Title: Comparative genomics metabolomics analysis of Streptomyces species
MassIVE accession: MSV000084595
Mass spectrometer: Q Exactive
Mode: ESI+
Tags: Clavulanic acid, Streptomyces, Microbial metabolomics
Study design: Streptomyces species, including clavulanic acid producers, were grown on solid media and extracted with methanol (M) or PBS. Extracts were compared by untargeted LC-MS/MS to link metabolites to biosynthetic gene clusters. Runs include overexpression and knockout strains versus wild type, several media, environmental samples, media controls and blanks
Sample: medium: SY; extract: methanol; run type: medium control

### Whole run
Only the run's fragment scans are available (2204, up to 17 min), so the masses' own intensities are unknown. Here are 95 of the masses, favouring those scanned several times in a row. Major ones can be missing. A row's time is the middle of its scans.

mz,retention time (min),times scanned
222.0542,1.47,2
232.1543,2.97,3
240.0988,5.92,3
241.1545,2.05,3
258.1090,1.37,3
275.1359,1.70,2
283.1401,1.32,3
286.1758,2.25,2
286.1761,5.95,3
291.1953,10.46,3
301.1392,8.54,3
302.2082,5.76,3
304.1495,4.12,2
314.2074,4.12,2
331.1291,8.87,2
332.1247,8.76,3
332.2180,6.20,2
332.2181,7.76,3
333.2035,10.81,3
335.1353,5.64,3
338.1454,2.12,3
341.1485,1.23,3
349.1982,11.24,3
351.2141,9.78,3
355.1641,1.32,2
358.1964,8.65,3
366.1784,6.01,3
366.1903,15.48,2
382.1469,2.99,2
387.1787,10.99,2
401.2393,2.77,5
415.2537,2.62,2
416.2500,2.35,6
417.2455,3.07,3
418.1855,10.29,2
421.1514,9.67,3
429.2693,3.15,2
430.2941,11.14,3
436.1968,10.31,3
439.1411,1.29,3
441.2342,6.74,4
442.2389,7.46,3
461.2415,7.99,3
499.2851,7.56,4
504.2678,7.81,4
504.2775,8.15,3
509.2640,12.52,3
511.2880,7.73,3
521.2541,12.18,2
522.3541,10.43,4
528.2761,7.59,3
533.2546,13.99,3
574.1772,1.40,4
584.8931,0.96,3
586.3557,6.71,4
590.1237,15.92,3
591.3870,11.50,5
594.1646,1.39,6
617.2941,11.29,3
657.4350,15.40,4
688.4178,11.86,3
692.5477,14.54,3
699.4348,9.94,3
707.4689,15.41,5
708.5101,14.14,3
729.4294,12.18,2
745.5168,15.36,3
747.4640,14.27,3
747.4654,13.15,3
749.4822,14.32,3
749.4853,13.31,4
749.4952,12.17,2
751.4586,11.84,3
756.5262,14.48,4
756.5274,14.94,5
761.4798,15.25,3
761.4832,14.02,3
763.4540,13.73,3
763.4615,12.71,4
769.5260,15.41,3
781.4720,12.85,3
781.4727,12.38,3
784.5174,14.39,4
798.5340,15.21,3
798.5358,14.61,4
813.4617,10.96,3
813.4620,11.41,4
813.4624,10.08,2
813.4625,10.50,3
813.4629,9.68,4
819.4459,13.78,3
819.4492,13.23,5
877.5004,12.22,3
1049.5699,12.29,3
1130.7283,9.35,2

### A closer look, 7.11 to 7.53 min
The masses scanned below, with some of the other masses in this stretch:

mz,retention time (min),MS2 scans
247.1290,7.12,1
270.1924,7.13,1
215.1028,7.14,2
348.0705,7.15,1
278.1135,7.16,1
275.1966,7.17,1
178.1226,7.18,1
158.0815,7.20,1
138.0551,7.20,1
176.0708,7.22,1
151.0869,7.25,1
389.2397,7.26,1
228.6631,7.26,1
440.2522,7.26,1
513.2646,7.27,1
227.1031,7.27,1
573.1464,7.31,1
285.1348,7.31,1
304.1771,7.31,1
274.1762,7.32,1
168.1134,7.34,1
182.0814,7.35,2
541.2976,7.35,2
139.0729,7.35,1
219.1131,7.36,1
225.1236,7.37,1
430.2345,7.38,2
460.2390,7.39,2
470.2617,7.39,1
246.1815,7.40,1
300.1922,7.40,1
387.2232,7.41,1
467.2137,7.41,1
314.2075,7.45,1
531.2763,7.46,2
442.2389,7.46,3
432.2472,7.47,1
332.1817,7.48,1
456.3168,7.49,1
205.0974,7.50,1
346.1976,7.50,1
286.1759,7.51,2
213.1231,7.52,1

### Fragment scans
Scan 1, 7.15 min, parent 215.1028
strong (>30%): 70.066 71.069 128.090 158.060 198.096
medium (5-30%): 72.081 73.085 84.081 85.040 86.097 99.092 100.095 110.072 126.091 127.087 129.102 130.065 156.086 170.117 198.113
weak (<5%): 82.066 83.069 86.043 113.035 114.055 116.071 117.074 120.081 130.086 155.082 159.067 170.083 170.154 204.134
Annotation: Ion formula C9H15N2O4+; adduct and structure open. This scan alone may not settle the call.

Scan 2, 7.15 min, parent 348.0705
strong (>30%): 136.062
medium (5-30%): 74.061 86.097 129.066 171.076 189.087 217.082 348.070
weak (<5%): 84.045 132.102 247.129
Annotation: Ranked ion formulas (unconfirmed): C10H15N5O7P+ 0.64. The first would be C10H14N5O7P as [M+H]+. If C10H15N5O7P+: fragments: 189.087 C7H13N2O4+, 171.076 C7H11N2O3+, 136.062 C5H6N5+, 129.066 C5H9N2O2+, 86.097 C5H12N+, 74.061 C3H8NO+. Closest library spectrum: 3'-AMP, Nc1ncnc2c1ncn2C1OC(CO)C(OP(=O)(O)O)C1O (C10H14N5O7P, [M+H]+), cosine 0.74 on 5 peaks; too weak to name it.

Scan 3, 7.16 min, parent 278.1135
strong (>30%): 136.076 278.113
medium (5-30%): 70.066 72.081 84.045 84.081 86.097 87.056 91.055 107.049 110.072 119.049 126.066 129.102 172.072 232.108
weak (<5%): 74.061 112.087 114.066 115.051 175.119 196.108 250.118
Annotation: Tentative composition C13H16N3O4+. This spectrum alone may not be enough to confirm it.
Peak formulas, by exact mass:
  278.113 C13H16N3O4+ precursor
  250.118 C12H16N3O3+
  232.108 C12H14N3O2+
  172.072 C6H10N3O3+
  136.076 C8H10NO+
  126.066 C5H8N3O+
  119.049 C8H7O+
  115.051 C4H7N2O2+
  112.087 C5H10N3+
  110.072 C5H8N3+
  107.049 C7H7O+
  91.055 C7H7+
  87.056 C3H7N2O+
  86.097 C5H12N+
  84.081 C5H10N+
  84.045 C4H6NO+
  72.081 C4H10N+
  70.066 C4H8N+
Ranked candidates:
  0.08 NC(=O)CC1NC(=O)C(Cc2ccc(O)cc2)NC1=O as [M+H]+ (in silico)
  0.03 CC(=O)N1CC(=O)NC(=Cc2ccc(O)cc2)C1=O as [M+NH4]+
  0.89 not listed

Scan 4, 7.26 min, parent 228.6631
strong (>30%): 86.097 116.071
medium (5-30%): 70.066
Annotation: No annotation.

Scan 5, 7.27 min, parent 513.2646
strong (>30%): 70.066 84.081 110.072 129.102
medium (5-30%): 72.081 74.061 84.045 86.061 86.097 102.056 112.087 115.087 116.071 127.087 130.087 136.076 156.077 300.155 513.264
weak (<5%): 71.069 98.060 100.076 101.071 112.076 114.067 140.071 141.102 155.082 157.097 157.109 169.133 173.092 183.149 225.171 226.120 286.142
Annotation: Low-mass fragments fit 156.077 C6H10N3O2+, 136.076 C8H10NO+, 130.087 C6H12NO2+, 129.102 C6H13N2O+, 127.087 C6H11N2O+, 116.071 C5H10NO2+, 115.087 C5H11N2O+, 112.087 C5H10N3+, 110.072 C5H8N3+, 102.056 C4H8NO2+, 86.097 C5H12N+, 86.061 C4H8NO+, 84.081 C5H10N+, 84.045 C4H6NO+, 74.061 C3H8NO+, 72.081 C4H10N+, 70.066 C4H8N+. Often a marker: 110.072 (histidine immonium), 86.097 (leucine or isoleucine immonium), 84.081 (lysine or pipecolate immonium); isomers are possible.

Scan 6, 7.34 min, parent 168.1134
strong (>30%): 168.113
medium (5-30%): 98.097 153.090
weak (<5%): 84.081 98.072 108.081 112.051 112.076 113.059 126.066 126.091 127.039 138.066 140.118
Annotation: Tentative composition C8H14N3O+.
Peak formulas, by exact mass:
  168.113 C8H14N3O+ precursor
  153.090 C7H11N3O+•
  140.118 C7H14N3+
  138.066 C6H8N3O+
  126.091 C7H12NO+
  126.066 C5H8N3O+
  112.051 C4H6N3O+
  98.097 C6H12N+
  98.072 C4H8N3+
  84.081 C5H10N+

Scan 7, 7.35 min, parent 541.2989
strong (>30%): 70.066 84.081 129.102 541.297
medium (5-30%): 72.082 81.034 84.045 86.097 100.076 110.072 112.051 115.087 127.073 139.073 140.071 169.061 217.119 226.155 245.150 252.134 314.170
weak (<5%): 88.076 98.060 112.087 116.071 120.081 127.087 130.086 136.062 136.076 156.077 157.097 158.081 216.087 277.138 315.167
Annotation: Tentative composition C24H41N6O8+.
Peak formulas, by exact mass:
  541.297 C24H41N6O8+ precursor
  315.167 C13H23N4O5+
  252.134 C12H18N3O3+
  245.150 C11H21N2O4+
  226.155 C11H20N3O2+
  217.119 C9H17N2O4+
  169.061 C7H9N2O3+
  140.071 C7H10NO2+
  136.062 C5H6N5+
  129.102 C6H13N2O+
  120.081 C8H10N+
  116.071 C5H10NO2+
  115.087 C5H11N2O+
  112.087 C5H10N3+
  112.051 C4H6N3O+
  110.072 C5H8N3+
  100.076 C5H10NO+
  88.076 C4H10NO+
  86.097 C5H12N+
  84.081 C5H10N+
  84.045 C4H6NO+
  81.034 C5H5O+
  72.082 C4H10N+
  70.066 C4H8N+

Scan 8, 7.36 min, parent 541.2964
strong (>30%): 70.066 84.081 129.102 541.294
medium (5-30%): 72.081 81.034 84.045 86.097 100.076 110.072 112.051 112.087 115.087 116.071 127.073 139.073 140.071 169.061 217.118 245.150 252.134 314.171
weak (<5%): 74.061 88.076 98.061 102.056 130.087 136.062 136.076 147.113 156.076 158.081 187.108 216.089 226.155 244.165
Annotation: Low-mass fragments fit 169.061 C7H9N2O3+, 140.071 C7H10NO2+, 129.102 C6H13N2O+, 116.071 C5H10NO2+, 115.087 C5H11N2O+, 112.087 C5H10N3+, 112.051 C4H6N3O+, 110.072 C5H8N3+, 100.076 C5H10NO+, 86.097 C5H12N+, 84.081 C5H10N+, 84.045 C4H6NO+, 81.034 C5H5O+, 72.081 C4H10N+, 70.066 C4H8N+. Often a marker: 110.072 (histidine immonium), 86.097 (leucine or isoleucine immonium), 84.081 (lysine or pipecolate immonium); isomers are possible.

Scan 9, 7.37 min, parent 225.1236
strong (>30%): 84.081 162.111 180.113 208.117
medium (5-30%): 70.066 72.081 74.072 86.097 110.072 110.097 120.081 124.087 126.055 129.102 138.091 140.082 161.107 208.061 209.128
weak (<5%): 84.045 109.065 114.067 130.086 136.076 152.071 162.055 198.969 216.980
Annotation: Ion formula C11H17N2O3+; adduct and structure open. This scan alone may not settle the call.

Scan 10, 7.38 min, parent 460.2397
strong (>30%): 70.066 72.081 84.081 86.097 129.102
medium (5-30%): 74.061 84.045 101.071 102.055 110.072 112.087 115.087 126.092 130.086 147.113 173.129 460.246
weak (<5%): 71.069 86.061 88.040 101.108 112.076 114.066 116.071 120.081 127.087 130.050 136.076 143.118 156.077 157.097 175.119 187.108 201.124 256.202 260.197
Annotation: Ion C19H34N5O8+, likely [M+H]+ of C19H33N5O8; structure open.
Peak formulas, by exact mass:
  460.246 C19H34N5O8+ precursor
  256.202 C13H26N3O2+
  201.124 C9H17N2O3+
  175.119 C6H15N4O2+
  173.129 C8H17N2O2+
  157.097 C7H13N2O2+
  147.113 C6H15N2O2+
  143.118 C7H15N2O+
  136.076 C8H10NO+
  130.086 C6H12NO2+
  130.050 C5H8NO3+
  129.102 C6H13N2O+
  126.092 C7H12NO+
  120.081 C8H10N+
  116.071 C5H10NO2+
  115.087 C5H11N2O+
  112.087 C5H10N3+
  110.072 C5H8N3+
  102.055 C4H8NO2+
  101.071 C4H9N2O+
  86.097 C5H12N+
  84.081 C5H10N+
  84.045 C4H6NO+
  74.061 C3H8NO+
  72.081 C4H10N+
  70.066 C4H8N+

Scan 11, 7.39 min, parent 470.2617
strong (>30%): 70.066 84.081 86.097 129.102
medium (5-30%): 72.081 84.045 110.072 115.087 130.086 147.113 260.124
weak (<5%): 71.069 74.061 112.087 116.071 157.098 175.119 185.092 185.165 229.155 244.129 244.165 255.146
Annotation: Ion C21H36N5O7+, likely [M+H]+ of C21H35N5O7; structure open.
Peak formulas, by exact mass:
  260.124 C10H18N3O5+
  185.165 C10H21N2O+
  185.092 C8H13N2O3+
  157.098 C7H13N2O2+
  147.113 C6H15N2O2+
  130.086 C6H12NO2+
  129.102 C6H13N2O+
  115.087 C5H11N2O+
  112.087 C5H10N3+
  110.072 C5H8N3+
  86.097 C5H12N+
  84.081 C5H10N+
  84.045 C4H6NO+
  72.081 C4H10N+
  70.066 C4H8N+

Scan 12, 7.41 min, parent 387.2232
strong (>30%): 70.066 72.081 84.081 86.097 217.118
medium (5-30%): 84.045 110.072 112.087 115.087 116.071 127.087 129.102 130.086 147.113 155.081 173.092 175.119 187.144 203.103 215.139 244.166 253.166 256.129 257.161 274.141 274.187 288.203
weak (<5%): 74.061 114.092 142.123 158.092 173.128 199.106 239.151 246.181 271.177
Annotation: Tentative composition C17H31N4O6+.
Peak formulas, by exact mass:
  274.141 C11H20N3O5+
  271.177 C12H23N4O3+
  257.161 C11H21N4O3+
  256.129 C11H18N3O4+
  246.181 C11H24N3O3+
  244.166 C11H22N3O3+
  239.151 C11H19N4O2+
  217.118 C9H17N2O4+
  215.139 C10H19N2O3+
  203.103 C8H15N2O4+
  187.144 C9H19N2O2+
  175.119 C6H15N4O2+
  173.128 C8H17N2O2+
  173.092 C7H13N2O3+
  158.092 C6H12N3O2+
  155.081 C7H11N2O2+
  147.113 C6H15N2O2+
  130.086 C6H12NO2+
  129.102 C6H13N2O+
  127.087 C6H11N2O+
  116.071 C5H10NO2+
  115.087 C5H11N2O+
  114.092 C6H12NO+
  112.087 C5H10N3+
  110.072 C5H8N3+
  86.097 C5H12N+
  84.081 C5H10N+
  84.045 C4H6NO+
  74.061 C3H8NO+
  72.081 C4H10N+
  70.066 C4H8N+

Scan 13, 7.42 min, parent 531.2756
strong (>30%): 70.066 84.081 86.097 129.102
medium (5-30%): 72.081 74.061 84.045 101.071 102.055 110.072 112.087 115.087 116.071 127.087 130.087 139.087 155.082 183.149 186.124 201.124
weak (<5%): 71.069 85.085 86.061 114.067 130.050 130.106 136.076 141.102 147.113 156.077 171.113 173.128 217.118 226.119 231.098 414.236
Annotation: Ion C22H39N6O9+, likely [M+H]+ of C22H38N6O9; structure open. Class: Carboxylic acids and derivatives. This scan alone may not settle the call.
Peak formulas, by exact mass:
  414.236 C18H32N5O6+
  231.098 C9H15N2O5+
  226.119 C10H16N3O3+
  201.124 C9H17N2O3+
  186.124 C8H16N3O2+
  183.149 C10H19N2O+
  156.077 C6H10N3O2+
  155.082 C7H11N2O2+
  147.113 C6H15N2O2+
  141.102 C7H13N2O+
  139.087 C7H11N2O+
  130.087 C6H12NO2+
  129.102 C6H13N2O+
  127.087 C6H11N2O+
  116.071 C5H10NO2+
  115.087 C5H11N2O+
  112.087 C5H10N3+
  110.072 C5H8N3+
  102.055 C4H8NO2+
  101.071 C4H9N2O+
  86.097 C5H12N+
  86.061 C4H8NO+
  84.081 C5H10N+
  84.045 C4H6NO+
  74.061 C3H8NO+
  72.081 C4H10N+
  70.066 C4H8N+

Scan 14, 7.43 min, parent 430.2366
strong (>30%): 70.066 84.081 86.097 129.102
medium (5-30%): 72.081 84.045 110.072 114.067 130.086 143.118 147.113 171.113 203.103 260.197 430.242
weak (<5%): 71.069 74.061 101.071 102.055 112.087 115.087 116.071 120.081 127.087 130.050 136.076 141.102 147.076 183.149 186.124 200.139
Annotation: Ranked ion formulas (unconfirmed): C20H36N3O5S+ 0.54. The first would be C20H35N3O5S as [M+H]+. If C20H36N3O5S+: fragments: 260.197 C12H26N3O3+, 203.103 C8H15N2O4+, 200.139 C9H18N3O2+, 186.124 C8H16N3O2+, 171.113 C8H15N2O2+, 147.113 C6H15N2O2+, 143.118 C7H15N2O+, 130.086 C6H12NO2+, 129.102 C6H13N2O+, 116.071 C5H10NO2+, 115.087 C5H11N2O+, 114.067 C4H8N3O+, 110.072 C5H8N3+, 102.055 C4H8NO2+, 86.097 C5H12N+, 84.081 C5H10N+, 84.045 C4H6NO+, 74.061 C3H8NO+, 72.081 C4H10N+, 70.066 C4H8N+.

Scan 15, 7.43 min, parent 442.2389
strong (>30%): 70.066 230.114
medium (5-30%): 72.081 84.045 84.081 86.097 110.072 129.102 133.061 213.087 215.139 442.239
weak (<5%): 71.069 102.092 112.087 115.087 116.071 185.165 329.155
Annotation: Low-mass fragments fit 129.102 C6H13N2O+, 110.072 C5H8N3+, 86.097 C5H12N+, 84.081 C5H10N+, 84.045 C4H6NO+, 72.081 C4H10N+, 70.066 C4H8N+. Often a marker: 86.097 (leucine or isoleucine immonium), 84.081 (lysine or pipecolate immonium), 70.066 (proline immonium); isomers are possible.

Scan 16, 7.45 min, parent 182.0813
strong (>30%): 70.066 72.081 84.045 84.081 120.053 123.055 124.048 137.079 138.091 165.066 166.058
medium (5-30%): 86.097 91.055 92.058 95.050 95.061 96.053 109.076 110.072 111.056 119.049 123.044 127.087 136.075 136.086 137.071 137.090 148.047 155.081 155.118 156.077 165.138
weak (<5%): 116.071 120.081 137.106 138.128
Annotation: Ion C9H12NO3+, likely [M+H]+ of C9H11NO3; structure open. Some main peaks are unassigned, so the spectrum may be mixed.

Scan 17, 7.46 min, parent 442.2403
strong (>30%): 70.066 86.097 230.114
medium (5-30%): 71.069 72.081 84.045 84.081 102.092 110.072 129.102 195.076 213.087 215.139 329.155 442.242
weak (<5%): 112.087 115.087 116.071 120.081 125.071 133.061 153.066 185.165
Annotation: Low-mass fragments fit 129.102 C6H13N2O+, 110.072 C5H8N3+, 102.092 C5H12NO+, 86.097 C5H12N+, 84.081 C5H10N+, 84.045 C4H6NO+, 72.081 C4H10N+, 70.066 C4H8N+. Often a marker: 86.097 (leucine or isoleucine immonium), 84.081 (lysine or pipecolate immonium), 70.066 (proline immonium); isomers are possible.

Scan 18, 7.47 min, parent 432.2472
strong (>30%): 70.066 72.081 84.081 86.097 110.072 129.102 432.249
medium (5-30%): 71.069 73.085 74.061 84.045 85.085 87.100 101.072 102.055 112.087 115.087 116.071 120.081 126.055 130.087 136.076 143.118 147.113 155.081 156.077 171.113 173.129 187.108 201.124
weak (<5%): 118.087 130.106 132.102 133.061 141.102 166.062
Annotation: Tentative composition C18H34N5O7+. This scan alone may not settle the call.
Peak formulas, by exact mass:
  432.249 C18H34N5O7+ precursor
  201.124 C9H17N2O3+
  187.108 C8H15N2O3+
  173.129 C8H17N2O2+
  171.113 C8H15N2O2+
  166.062 C7H8N3O2+
  156.077 C6H10N3O2+
  155.081 C7H11N2O2+
  147.113 C6H15N2O2+
  143.118 C7H15N2O+
  141.102 C7H13N2O+
  136.076 C8H10NO+
  133.061 C4H9N2O3+
  132.102 C6H14NO2+
  130.087 C6H12NO2+
  129.102 C6H13N2O+
  126.055 C6H8NO2+
  120.081 C8H10N+
  118.087 C5H12NO2+
  116.071 C5H10NO2+
  115.087 C5H11N2O+
  112.087 C5H10N3+
  110.072 C5H8N3+
  102.055 C4H8NO2+
  101.072 C4H9N2O+
  86.097 C5H12N+
  84.081 C5H10N+
  84.045 C4H6NO+
  74.061 C3H8NO+
  72.081 C4H10N+
  70.066 C4H8N+

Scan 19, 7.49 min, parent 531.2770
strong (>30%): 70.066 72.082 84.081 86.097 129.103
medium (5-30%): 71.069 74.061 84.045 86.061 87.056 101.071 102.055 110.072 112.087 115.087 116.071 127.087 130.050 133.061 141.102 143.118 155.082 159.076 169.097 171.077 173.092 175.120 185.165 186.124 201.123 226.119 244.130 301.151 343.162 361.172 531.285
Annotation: Ion C22H39N6O9+, likely [M+H]+ of C22H38N6O9; structure open. Class: Carboxylic acids and derivatives. This scan alone may not settle the call.
Peak formulas, by exact mass:
  361.172 C14H25N4O7+
  343.162 C14H23N4O6+
  244.130 C10H18N3O4+
  226.119 C10H16N3O3+
  201.123 C9H17N2O3+
  186.124 C8H16N3O2+
  185.165 C10H21N2O+
  175.120 C6H15N4O2+
  173.092 C7H13N2O3+
  171.077 C7H11N2O3+
  169.097 C8H13N2O2+
  159.076 C6H11N2O3+
  155.082 C7H11N2O2+
  143.118 C7H15N2O+
  141.102 C7H13N2O+
  133.061 C4H9N2O3+
  130.050 C5H8NO3+
  129.103 C6H13N2O+
  127.087 C6H11N2O+
  116.071 C5H10NO2+
  115.087 C5H11N2O+
  112.087 C5H10N3+
  110.072 C5H8N3+
  102.055 C4H8NO2+
  101.071 C4H9N2O+
  87.056 C3H7N2O+
  86.097 C5H12N+
  86.061 C4H8NO+
  84.081 C5H10N+
  84.045 C4H6NO+
  74.061 C3H8NO+
  72.082 C4H10N+
  70.066 C4H8N+

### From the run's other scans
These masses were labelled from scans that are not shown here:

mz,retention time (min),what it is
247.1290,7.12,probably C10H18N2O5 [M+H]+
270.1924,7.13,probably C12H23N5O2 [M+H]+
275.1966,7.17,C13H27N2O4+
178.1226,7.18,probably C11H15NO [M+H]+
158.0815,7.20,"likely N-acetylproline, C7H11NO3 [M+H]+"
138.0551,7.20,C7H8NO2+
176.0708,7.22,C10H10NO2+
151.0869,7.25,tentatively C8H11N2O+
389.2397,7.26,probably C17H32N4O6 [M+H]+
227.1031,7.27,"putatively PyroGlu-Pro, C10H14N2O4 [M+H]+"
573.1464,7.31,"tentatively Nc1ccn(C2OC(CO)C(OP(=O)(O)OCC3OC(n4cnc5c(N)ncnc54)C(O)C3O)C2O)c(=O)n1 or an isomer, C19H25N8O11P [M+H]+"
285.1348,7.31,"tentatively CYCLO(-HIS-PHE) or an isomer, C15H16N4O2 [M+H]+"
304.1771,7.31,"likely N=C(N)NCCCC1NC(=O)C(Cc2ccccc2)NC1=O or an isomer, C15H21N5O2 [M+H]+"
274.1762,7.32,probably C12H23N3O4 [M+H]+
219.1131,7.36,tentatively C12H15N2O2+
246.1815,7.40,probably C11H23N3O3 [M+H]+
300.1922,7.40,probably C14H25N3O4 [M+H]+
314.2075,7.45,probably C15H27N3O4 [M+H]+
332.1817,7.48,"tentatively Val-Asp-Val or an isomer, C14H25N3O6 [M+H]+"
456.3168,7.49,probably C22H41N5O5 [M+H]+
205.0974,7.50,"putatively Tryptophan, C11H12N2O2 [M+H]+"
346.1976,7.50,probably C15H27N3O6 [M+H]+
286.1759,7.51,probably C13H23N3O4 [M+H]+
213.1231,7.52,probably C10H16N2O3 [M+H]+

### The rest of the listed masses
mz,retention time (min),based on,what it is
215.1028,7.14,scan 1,probably C9H15N2O4+
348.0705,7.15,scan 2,unknown
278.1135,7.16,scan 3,tentatively C13H16N3O4+
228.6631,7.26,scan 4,unknown
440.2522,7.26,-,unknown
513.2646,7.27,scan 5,unknown
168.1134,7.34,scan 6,tentatively C8H14N3O+
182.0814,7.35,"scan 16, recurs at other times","probably C9H11NO3 [M+H]+ (the spectrum may be mixed) (perhaps background, or a peak's tail)"
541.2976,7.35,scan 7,tentatively C24H41N6O8+
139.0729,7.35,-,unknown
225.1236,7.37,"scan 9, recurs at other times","probably C11H17N2O3+ (perhaps background, or a peak's tail)"
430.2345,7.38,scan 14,unknown
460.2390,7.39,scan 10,probably C19H33N5O8 [M+H]+
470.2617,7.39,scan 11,probably C21H35N5O7 [M+H]+
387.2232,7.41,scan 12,tentatively C17H31N4O6+
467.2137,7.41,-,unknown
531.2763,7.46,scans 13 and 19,probably C22H38N6O9 [M+H]+
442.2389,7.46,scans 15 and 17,unknown
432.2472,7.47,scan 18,tentatively C18H34N5O7+